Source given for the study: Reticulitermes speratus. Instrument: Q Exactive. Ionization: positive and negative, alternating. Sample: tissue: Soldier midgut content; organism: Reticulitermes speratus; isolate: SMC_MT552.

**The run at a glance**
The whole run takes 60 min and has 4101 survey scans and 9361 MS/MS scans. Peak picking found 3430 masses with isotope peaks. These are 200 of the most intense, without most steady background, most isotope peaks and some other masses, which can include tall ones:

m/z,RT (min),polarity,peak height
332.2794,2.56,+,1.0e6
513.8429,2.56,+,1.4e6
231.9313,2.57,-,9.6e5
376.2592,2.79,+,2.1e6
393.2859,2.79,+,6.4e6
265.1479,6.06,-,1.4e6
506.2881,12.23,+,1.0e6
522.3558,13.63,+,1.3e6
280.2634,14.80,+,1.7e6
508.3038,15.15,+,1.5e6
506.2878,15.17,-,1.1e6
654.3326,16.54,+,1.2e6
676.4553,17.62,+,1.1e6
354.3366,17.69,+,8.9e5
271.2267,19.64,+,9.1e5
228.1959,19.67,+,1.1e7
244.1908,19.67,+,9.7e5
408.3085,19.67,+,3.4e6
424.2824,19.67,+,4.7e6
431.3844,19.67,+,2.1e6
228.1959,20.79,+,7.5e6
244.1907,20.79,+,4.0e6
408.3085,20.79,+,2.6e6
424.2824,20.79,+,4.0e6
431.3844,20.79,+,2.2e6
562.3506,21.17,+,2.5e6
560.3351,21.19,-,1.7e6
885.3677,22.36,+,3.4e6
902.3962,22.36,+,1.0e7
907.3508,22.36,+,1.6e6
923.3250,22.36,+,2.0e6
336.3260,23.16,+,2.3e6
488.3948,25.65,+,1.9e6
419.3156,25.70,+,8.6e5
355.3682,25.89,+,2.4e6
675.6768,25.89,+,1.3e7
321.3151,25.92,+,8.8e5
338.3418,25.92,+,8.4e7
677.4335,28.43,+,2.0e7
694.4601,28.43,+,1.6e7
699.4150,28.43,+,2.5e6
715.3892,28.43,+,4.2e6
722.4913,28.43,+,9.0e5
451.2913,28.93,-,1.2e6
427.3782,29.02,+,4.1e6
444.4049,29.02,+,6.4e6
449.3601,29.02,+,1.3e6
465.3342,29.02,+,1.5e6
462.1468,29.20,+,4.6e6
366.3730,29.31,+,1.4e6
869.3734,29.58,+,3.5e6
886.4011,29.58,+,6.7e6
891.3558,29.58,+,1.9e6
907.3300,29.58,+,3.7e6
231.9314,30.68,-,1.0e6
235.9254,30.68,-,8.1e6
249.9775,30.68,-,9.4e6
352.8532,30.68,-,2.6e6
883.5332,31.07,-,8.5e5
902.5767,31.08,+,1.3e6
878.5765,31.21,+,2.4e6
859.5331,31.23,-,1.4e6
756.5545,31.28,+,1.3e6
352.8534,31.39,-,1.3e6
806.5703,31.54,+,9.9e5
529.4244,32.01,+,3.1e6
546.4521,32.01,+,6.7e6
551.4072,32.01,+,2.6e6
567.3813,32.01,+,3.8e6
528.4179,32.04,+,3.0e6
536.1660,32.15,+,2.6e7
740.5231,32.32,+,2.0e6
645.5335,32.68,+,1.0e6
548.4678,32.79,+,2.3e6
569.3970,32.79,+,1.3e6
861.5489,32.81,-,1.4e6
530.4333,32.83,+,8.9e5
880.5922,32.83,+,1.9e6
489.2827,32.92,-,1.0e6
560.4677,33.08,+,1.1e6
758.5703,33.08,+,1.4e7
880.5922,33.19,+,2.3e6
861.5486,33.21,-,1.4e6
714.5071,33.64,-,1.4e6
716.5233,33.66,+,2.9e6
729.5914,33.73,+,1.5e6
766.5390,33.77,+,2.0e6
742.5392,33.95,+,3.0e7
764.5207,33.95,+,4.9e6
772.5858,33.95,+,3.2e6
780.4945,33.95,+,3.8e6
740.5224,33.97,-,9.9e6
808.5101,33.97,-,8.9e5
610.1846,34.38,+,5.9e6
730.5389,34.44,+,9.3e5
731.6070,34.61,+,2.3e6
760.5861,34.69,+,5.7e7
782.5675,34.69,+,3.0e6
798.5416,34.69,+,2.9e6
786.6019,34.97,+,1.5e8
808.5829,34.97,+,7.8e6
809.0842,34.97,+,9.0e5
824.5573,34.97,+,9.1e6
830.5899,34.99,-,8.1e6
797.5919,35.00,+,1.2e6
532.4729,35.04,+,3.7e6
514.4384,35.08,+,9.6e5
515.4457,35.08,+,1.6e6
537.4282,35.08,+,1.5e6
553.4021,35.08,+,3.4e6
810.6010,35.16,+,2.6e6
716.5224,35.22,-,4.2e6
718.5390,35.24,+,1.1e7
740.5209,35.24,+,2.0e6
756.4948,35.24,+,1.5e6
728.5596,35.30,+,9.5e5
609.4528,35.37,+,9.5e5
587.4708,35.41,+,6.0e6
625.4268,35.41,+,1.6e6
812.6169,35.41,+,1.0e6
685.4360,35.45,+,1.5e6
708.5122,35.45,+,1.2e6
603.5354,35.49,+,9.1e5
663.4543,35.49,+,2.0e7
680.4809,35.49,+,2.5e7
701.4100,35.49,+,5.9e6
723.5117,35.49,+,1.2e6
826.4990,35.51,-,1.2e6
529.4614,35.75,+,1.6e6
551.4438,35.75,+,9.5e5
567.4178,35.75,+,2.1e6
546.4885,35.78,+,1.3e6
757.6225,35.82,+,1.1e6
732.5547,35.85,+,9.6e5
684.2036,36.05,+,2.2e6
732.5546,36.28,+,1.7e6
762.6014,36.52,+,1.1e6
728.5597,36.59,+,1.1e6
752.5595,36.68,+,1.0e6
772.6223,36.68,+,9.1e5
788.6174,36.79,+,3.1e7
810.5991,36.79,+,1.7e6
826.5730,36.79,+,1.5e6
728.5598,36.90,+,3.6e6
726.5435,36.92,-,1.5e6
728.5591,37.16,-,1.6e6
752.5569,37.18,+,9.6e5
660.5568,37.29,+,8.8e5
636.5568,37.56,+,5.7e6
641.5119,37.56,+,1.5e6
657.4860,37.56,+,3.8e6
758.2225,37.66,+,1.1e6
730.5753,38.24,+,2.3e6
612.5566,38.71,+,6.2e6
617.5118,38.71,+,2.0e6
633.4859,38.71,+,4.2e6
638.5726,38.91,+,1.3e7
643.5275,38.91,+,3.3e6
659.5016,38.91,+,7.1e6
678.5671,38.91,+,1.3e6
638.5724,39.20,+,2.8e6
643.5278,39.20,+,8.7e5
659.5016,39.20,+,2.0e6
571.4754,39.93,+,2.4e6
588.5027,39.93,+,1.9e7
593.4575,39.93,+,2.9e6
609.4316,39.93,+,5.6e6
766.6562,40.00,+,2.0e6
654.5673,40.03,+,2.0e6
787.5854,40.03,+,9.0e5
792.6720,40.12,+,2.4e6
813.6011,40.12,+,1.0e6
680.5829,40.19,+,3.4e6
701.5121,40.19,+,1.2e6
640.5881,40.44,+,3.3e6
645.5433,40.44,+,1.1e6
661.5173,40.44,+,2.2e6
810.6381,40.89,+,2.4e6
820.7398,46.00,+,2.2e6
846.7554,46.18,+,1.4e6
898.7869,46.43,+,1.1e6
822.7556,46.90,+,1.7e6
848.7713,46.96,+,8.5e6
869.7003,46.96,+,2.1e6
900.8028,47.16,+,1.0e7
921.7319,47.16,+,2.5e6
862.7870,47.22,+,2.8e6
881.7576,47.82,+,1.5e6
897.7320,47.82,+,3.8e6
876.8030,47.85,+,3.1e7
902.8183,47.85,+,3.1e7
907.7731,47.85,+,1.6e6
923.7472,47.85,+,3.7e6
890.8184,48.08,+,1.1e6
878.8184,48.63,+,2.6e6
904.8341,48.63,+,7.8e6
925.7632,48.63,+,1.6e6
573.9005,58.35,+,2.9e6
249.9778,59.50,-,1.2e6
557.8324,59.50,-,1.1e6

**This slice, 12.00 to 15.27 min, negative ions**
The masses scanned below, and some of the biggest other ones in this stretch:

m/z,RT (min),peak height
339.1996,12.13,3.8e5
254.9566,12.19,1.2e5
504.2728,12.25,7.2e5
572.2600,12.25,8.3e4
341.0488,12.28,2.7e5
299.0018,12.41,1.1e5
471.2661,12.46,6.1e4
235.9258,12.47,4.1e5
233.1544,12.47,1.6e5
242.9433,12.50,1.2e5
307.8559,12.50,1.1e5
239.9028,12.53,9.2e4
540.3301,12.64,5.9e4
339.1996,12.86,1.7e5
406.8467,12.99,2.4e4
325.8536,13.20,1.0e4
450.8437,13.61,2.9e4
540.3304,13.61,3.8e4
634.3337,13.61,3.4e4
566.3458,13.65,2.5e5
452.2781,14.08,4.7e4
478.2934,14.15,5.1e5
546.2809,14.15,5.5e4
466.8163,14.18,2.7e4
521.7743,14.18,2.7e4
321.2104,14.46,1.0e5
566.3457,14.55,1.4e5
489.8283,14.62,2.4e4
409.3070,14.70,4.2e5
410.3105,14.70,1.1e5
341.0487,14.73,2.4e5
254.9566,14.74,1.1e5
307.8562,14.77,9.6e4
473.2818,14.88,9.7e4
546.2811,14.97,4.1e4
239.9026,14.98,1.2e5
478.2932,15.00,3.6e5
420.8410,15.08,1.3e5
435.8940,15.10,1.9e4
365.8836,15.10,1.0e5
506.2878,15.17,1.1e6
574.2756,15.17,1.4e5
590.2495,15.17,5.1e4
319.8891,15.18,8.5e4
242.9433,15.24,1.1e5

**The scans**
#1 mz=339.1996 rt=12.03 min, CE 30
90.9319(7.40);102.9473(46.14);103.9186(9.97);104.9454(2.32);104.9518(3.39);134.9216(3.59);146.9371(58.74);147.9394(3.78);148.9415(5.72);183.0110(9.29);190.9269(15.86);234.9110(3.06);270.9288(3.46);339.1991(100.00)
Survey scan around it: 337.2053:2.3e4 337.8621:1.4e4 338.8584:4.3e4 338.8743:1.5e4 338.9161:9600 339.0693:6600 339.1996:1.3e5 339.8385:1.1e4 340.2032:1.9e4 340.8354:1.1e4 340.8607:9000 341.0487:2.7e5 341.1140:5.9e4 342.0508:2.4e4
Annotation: Best ion formula, uncertain: C19H31O3S-. Much of the strong signal is not assigned to this ion.

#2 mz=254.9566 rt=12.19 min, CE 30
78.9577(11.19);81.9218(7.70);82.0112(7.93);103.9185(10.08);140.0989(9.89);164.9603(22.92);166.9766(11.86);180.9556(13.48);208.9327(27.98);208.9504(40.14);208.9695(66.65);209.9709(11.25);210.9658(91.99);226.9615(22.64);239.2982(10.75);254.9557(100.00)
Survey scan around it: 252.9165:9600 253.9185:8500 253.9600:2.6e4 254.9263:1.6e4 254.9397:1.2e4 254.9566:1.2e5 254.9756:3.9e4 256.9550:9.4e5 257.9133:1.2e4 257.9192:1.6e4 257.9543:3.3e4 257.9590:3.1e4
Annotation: Reads as inorganic or metal-containing ion.

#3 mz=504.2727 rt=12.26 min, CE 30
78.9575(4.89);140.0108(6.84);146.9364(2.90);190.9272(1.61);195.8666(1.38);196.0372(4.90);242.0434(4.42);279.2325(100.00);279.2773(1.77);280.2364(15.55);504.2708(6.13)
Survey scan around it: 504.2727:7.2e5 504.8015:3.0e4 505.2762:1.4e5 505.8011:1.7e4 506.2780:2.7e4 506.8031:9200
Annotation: No confident formula. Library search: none.

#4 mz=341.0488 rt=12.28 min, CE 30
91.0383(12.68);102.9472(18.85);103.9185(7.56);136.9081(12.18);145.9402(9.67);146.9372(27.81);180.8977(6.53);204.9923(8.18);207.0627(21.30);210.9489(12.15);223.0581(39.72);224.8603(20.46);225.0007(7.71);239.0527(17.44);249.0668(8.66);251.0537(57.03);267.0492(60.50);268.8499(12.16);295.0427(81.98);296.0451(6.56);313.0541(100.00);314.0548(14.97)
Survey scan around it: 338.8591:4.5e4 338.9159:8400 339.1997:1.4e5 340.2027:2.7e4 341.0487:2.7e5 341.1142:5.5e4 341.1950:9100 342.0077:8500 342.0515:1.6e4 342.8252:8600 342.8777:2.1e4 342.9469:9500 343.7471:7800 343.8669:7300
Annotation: Precursor loses CO to 313.0541, C2H2O3 to 267.0492. No confident formula. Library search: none.

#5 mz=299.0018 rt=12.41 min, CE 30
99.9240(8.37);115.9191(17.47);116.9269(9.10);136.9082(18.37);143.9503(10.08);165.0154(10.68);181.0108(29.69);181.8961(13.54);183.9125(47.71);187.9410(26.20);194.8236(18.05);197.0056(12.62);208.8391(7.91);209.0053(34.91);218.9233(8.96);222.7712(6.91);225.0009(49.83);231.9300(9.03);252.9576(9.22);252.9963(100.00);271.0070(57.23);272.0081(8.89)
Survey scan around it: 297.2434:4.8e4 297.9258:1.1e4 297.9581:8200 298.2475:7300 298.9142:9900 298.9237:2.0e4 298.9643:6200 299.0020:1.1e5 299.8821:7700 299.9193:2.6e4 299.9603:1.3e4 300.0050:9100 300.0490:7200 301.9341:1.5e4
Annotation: Precursor loses CO to 271.0070, CH2O2 to 252.9963. No confident formula. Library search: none.

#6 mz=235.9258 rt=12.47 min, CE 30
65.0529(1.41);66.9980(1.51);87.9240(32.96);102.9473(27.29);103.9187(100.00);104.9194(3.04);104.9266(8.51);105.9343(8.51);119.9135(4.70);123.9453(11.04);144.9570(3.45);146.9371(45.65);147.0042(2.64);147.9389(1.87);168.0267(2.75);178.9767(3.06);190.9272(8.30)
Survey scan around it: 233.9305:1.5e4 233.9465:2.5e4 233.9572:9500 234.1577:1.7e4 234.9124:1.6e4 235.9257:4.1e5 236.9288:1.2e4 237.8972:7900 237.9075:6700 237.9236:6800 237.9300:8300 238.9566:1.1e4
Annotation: Reads as inorganic or metal-containing ion.

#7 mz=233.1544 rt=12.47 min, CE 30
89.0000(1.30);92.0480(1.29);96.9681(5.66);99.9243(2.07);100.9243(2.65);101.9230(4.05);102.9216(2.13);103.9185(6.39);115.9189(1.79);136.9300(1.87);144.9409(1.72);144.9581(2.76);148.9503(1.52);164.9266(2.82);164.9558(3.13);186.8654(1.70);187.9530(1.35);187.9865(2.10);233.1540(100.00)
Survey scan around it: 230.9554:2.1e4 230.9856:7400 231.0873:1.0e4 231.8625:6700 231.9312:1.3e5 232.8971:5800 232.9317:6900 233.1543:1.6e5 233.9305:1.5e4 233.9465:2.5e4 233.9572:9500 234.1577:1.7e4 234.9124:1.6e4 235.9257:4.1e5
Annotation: Reads as inorganic or metal-containing ion.

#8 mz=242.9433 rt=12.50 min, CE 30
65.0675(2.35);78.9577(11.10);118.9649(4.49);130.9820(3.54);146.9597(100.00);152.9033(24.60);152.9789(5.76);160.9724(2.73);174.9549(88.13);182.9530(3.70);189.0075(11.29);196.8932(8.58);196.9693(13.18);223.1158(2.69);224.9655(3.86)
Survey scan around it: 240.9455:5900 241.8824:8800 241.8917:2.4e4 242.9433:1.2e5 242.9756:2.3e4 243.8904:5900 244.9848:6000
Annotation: Reads as inorganic or metal-containing ion.

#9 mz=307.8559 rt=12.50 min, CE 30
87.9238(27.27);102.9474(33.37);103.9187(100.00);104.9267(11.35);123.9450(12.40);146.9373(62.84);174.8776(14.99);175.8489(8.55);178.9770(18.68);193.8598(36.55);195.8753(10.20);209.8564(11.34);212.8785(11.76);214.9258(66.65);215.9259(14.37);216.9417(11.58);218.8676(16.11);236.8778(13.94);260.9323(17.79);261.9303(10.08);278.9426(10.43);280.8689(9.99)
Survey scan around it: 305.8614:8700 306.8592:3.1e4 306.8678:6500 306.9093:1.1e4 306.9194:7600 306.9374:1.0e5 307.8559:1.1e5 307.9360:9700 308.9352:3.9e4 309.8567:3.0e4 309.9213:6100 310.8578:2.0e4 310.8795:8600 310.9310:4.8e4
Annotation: Reads as inorganic or metal-containing ion.

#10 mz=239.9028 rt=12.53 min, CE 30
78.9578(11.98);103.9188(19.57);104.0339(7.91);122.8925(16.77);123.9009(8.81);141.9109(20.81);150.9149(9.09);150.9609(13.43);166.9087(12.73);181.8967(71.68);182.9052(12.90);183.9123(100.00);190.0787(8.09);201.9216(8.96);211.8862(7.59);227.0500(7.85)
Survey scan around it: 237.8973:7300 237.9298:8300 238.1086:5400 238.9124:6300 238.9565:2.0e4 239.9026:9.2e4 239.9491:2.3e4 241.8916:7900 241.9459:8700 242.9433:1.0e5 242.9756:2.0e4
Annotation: Reads as inorganic or metal-containing ion.

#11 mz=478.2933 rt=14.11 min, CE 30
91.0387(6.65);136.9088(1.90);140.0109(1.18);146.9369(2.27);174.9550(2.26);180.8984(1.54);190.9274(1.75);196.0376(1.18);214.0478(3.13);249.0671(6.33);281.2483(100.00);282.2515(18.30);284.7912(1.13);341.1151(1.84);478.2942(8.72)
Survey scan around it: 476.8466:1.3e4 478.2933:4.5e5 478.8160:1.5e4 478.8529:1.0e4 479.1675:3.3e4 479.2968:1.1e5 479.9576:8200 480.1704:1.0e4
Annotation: LPE 18:1, C23H46NO7P, [M-H]-; lysophosphatidylethanolamine by its class-specific fragments.

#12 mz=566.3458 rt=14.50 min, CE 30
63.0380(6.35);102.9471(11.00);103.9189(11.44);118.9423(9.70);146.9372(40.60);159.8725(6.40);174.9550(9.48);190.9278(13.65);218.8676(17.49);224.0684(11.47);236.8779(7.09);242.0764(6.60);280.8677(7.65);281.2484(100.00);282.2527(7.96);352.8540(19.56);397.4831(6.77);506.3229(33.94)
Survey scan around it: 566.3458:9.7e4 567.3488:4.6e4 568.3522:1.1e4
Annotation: Ion formula C27H53NO9P-; adduct and structure open.

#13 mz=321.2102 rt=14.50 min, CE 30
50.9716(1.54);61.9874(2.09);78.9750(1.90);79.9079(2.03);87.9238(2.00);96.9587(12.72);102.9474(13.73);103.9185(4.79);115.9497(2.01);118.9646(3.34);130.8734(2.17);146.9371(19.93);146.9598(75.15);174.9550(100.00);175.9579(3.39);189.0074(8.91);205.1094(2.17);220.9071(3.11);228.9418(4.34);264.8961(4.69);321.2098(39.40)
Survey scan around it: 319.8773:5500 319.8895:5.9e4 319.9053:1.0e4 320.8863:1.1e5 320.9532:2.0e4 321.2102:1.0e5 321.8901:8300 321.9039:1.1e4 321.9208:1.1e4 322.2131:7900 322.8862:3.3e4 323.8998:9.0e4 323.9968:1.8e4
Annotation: Best ion formula, uncertain: C16H33O4S-. This spectrum alone may not be enough to confirm it. Much of the strong signal is not assigned to this ion. The spectrum may be mixed.

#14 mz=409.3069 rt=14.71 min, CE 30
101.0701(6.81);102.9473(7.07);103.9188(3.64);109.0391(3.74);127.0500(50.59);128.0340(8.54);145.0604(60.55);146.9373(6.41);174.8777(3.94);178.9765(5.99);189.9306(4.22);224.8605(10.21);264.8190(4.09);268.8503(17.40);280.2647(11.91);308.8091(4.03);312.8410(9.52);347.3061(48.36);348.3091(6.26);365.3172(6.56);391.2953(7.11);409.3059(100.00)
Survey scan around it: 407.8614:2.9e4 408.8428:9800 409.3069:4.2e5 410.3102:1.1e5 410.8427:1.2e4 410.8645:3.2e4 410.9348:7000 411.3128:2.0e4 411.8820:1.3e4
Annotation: Precursor loses CO2 to 365.3172, C5H7NO3 to 280.2647. No confident formula. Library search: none.

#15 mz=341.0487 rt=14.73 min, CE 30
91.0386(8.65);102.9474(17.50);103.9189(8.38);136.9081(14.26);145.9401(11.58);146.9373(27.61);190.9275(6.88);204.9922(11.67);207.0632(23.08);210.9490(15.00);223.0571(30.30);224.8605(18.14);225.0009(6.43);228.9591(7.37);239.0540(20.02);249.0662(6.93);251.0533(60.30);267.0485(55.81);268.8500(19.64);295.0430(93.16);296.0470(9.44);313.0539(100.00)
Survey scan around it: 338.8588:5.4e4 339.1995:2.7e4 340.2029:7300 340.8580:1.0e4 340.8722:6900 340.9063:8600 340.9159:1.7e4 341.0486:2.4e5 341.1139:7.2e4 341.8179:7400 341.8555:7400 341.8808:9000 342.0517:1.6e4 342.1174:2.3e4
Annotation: Precursor loses CO to 313.0539, CH2O2 to 295.0430, C2H2O3 to 267.0485. No confident formula. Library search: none.

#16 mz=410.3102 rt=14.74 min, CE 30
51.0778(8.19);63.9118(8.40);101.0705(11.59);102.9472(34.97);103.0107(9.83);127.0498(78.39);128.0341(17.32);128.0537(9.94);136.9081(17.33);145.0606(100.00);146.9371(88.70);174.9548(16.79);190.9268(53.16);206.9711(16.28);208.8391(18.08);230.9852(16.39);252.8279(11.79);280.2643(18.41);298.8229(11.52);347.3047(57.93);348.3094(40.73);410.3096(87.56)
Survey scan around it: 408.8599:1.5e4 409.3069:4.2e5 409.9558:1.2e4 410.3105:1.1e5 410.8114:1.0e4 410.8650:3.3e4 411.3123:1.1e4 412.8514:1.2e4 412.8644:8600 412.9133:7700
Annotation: Ion formula C23H41N2O4-; adduct and structure open. What was isolated is the M+1 isotope of that ion.

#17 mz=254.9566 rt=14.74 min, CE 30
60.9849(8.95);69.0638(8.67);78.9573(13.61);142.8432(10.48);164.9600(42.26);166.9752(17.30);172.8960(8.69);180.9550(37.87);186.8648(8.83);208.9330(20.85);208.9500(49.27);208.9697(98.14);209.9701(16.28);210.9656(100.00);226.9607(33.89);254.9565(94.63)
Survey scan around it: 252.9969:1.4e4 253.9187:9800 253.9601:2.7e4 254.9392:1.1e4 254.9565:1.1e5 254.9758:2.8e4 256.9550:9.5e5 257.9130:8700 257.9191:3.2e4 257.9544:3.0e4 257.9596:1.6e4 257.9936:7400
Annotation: Reads as inorganic or metal-containing ion.

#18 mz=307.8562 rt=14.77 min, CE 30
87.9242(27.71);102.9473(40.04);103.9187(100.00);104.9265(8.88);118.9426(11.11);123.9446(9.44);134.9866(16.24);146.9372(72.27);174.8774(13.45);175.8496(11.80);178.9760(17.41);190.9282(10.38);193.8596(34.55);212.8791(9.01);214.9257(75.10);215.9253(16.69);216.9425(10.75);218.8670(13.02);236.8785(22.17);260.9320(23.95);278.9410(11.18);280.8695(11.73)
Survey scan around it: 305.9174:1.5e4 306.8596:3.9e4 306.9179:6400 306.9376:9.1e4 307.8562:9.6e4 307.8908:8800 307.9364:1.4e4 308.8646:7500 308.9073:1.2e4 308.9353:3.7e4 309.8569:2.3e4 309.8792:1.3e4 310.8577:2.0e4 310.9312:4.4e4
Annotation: Reads as inorganic or metal-containing ion.

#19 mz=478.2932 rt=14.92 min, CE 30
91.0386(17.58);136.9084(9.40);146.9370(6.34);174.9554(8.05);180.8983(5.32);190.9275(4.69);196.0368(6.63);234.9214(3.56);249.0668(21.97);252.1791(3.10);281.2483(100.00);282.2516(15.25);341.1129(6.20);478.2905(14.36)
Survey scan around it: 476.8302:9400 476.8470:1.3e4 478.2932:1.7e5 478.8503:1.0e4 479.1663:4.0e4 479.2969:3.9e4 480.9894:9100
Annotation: Best ion formula, uncertain: C23H45NO7P-.

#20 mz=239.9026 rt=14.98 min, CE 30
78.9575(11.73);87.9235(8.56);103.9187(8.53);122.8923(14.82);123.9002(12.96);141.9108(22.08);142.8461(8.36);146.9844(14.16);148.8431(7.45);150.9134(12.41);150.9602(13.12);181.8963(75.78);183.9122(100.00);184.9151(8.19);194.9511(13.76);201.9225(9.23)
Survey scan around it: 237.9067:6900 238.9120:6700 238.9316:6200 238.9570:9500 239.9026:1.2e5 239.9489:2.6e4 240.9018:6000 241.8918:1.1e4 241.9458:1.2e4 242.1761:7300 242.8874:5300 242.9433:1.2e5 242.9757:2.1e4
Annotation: Reads as inorganic or metal-containing ion.

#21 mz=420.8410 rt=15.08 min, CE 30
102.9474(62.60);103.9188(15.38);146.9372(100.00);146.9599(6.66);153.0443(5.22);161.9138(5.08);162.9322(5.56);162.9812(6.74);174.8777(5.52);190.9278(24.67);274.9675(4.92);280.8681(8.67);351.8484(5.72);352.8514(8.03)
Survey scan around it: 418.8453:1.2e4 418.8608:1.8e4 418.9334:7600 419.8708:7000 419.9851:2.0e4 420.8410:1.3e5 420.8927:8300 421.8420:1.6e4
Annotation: Reads as inorganic or metal-containing ion.

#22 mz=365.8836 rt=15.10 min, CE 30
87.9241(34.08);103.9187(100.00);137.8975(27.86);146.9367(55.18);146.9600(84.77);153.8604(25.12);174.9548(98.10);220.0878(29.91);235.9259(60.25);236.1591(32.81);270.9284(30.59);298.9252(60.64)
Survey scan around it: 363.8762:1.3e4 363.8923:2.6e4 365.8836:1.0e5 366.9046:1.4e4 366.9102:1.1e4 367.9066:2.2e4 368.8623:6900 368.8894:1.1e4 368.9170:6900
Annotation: Reads as inorganic or metal-containing ion.

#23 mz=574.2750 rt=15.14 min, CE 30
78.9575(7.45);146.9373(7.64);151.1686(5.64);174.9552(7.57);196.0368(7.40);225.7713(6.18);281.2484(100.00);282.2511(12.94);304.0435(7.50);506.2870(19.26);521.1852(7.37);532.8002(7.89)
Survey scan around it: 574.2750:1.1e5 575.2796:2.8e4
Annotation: Ion formula C25H46NNaO10P-; adduct and structure open. Another ion of the same compound would help confirm this.

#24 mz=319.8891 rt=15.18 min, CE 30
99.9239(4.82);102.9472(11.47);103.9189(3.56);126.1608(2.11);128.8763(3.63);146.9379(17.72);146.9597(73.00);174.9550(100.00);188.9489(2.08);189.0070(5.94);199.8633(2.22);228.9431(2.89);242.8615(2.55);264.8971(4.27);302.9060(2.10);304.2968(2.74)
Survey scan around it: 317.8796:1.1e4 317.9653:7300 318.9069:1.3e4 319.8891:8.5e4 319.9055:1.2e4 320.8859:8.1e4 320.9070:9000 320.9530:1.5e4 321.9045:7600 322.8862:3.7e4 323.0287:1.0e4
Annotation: Reads as inorganic or metal-containing ion.

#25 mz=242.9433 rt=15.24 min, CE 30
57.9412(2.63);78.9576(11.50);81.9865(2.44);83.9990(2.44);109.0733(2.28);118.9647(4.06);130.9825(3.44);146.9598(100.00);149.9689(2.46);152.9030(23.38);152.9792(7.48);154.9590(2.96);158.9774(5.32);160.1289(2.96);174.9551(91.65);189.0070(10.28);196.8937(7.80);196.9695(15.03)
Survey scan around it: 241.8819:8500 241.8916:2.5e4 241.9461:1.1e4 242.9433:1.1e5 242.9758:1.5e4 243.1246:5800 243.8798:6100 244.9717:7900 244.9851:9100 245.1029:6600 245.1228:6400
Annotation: Reads as inorganic or metal-containing ion.

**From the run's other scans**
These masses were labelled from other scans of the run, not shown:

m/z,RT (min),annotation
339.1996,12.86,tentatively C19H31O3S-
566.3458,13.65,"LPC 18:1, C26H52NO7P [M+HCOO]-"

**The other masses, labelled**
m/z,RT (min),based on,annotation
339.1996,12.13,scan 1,tentatively C19H31O3S- (the spectrum may be mixed)
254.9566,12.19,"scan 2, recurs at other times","probably an inorganic or metal-containing ion (perhaps background, or a peak's tail)"
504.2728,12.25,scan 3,unknown
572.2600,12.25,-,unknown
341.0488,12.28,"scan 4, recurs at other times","unknown (perhaps background, or a peak's tail)"
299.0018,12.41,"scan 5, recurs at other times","unknown (perhaps background, or a peak's tail)"
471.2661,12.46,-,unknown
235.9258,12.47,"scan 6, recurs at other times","probably an inorganic or metal-containing ion (perhaps background, or a peak's tail)"
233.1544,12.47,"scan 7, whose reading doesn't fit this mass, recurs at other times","unknown (perhaps background, or a peak's tail)"
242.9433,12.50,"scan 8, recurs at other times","probably an inorganic or metal-containing ion (perhaps background, or a peak's tail)"
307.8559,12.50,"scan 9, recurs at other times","probably an inorganic or metal-containing ion (perhaps background, or a peak's tail)"
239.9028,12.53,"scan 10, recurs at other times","probably an inorganic or metal-containing ion (perhaps background, or a peak's tail)"
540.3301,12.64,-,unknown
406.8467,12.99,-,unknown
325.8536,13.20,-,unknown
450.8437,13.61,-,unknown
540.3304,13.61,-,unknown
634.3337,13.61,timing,probably [M+HCOO+HCOONa]- of the molecule that gives 566.3458 (LPC 18:1)
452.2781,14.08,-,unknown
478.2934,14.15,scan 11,"LPE 18:1, C23H46NO7P [M-H]-"
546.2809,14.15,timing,probably [M-H+HCOONa]- of the molecule that gives 478.2934 (LPE 18:1)
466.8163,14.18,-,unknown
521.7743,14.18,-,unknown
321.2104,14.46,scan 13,tentatively C16H33O4S- (the spectrum may be mixed)
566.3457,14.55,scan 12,probably C27H53NO9P-
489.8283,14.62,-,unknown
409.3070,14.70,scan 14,unknown
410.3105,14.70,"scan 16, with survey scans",probably an isotope peak of 409.3070
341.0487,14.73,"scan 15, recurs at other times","unknown (perhaps background, or a peak's tail)"
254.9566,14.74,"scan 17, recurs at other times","probably an inorganic or metal-containing ion (perhaps background, or a peak's tail)"
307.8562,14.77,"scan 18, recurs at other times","probably an inorganic or metal-containing ion (perhaps background, or a peak's tail)"
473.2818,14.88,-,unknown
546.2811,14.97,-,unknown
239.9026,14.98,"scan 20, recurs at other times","probably an inorganic or metal-containing ion (perhaps background, or a peak's tail)"
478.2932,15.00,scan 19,tentatively C23H45NO7P-
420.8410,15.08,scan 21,probably an inorganic or metal-containing ion
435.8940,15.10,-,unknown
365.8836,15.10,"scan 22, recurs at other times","probably an inorganic or metal-containing ion (perhaps background, or a peak's tail)"
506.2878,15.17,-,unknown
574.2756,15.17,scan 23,probably C25H46NNaO10P-
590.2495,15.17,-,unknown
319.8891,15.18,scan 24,probably an inorganic or metal-containing ion
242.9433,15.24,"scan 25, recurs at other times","probably an inorganic or metal-containing ion (perhaps background, or a peak's tail)"

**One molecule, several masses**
- At 13.65 min, 2 masses probably come from one molecule, LPC 18:1 (C26H52NO7P): 566.3458 [M+HCOO]- and 634.3337 [M+HCOO+HCOONa]-.
- At 14.15 min, 2 masses probably come from one molecule, LPE 18:1 (C23H46NO7P): 478.2934 [M-H]- and 546.2809 [M-H+HCOONa]-.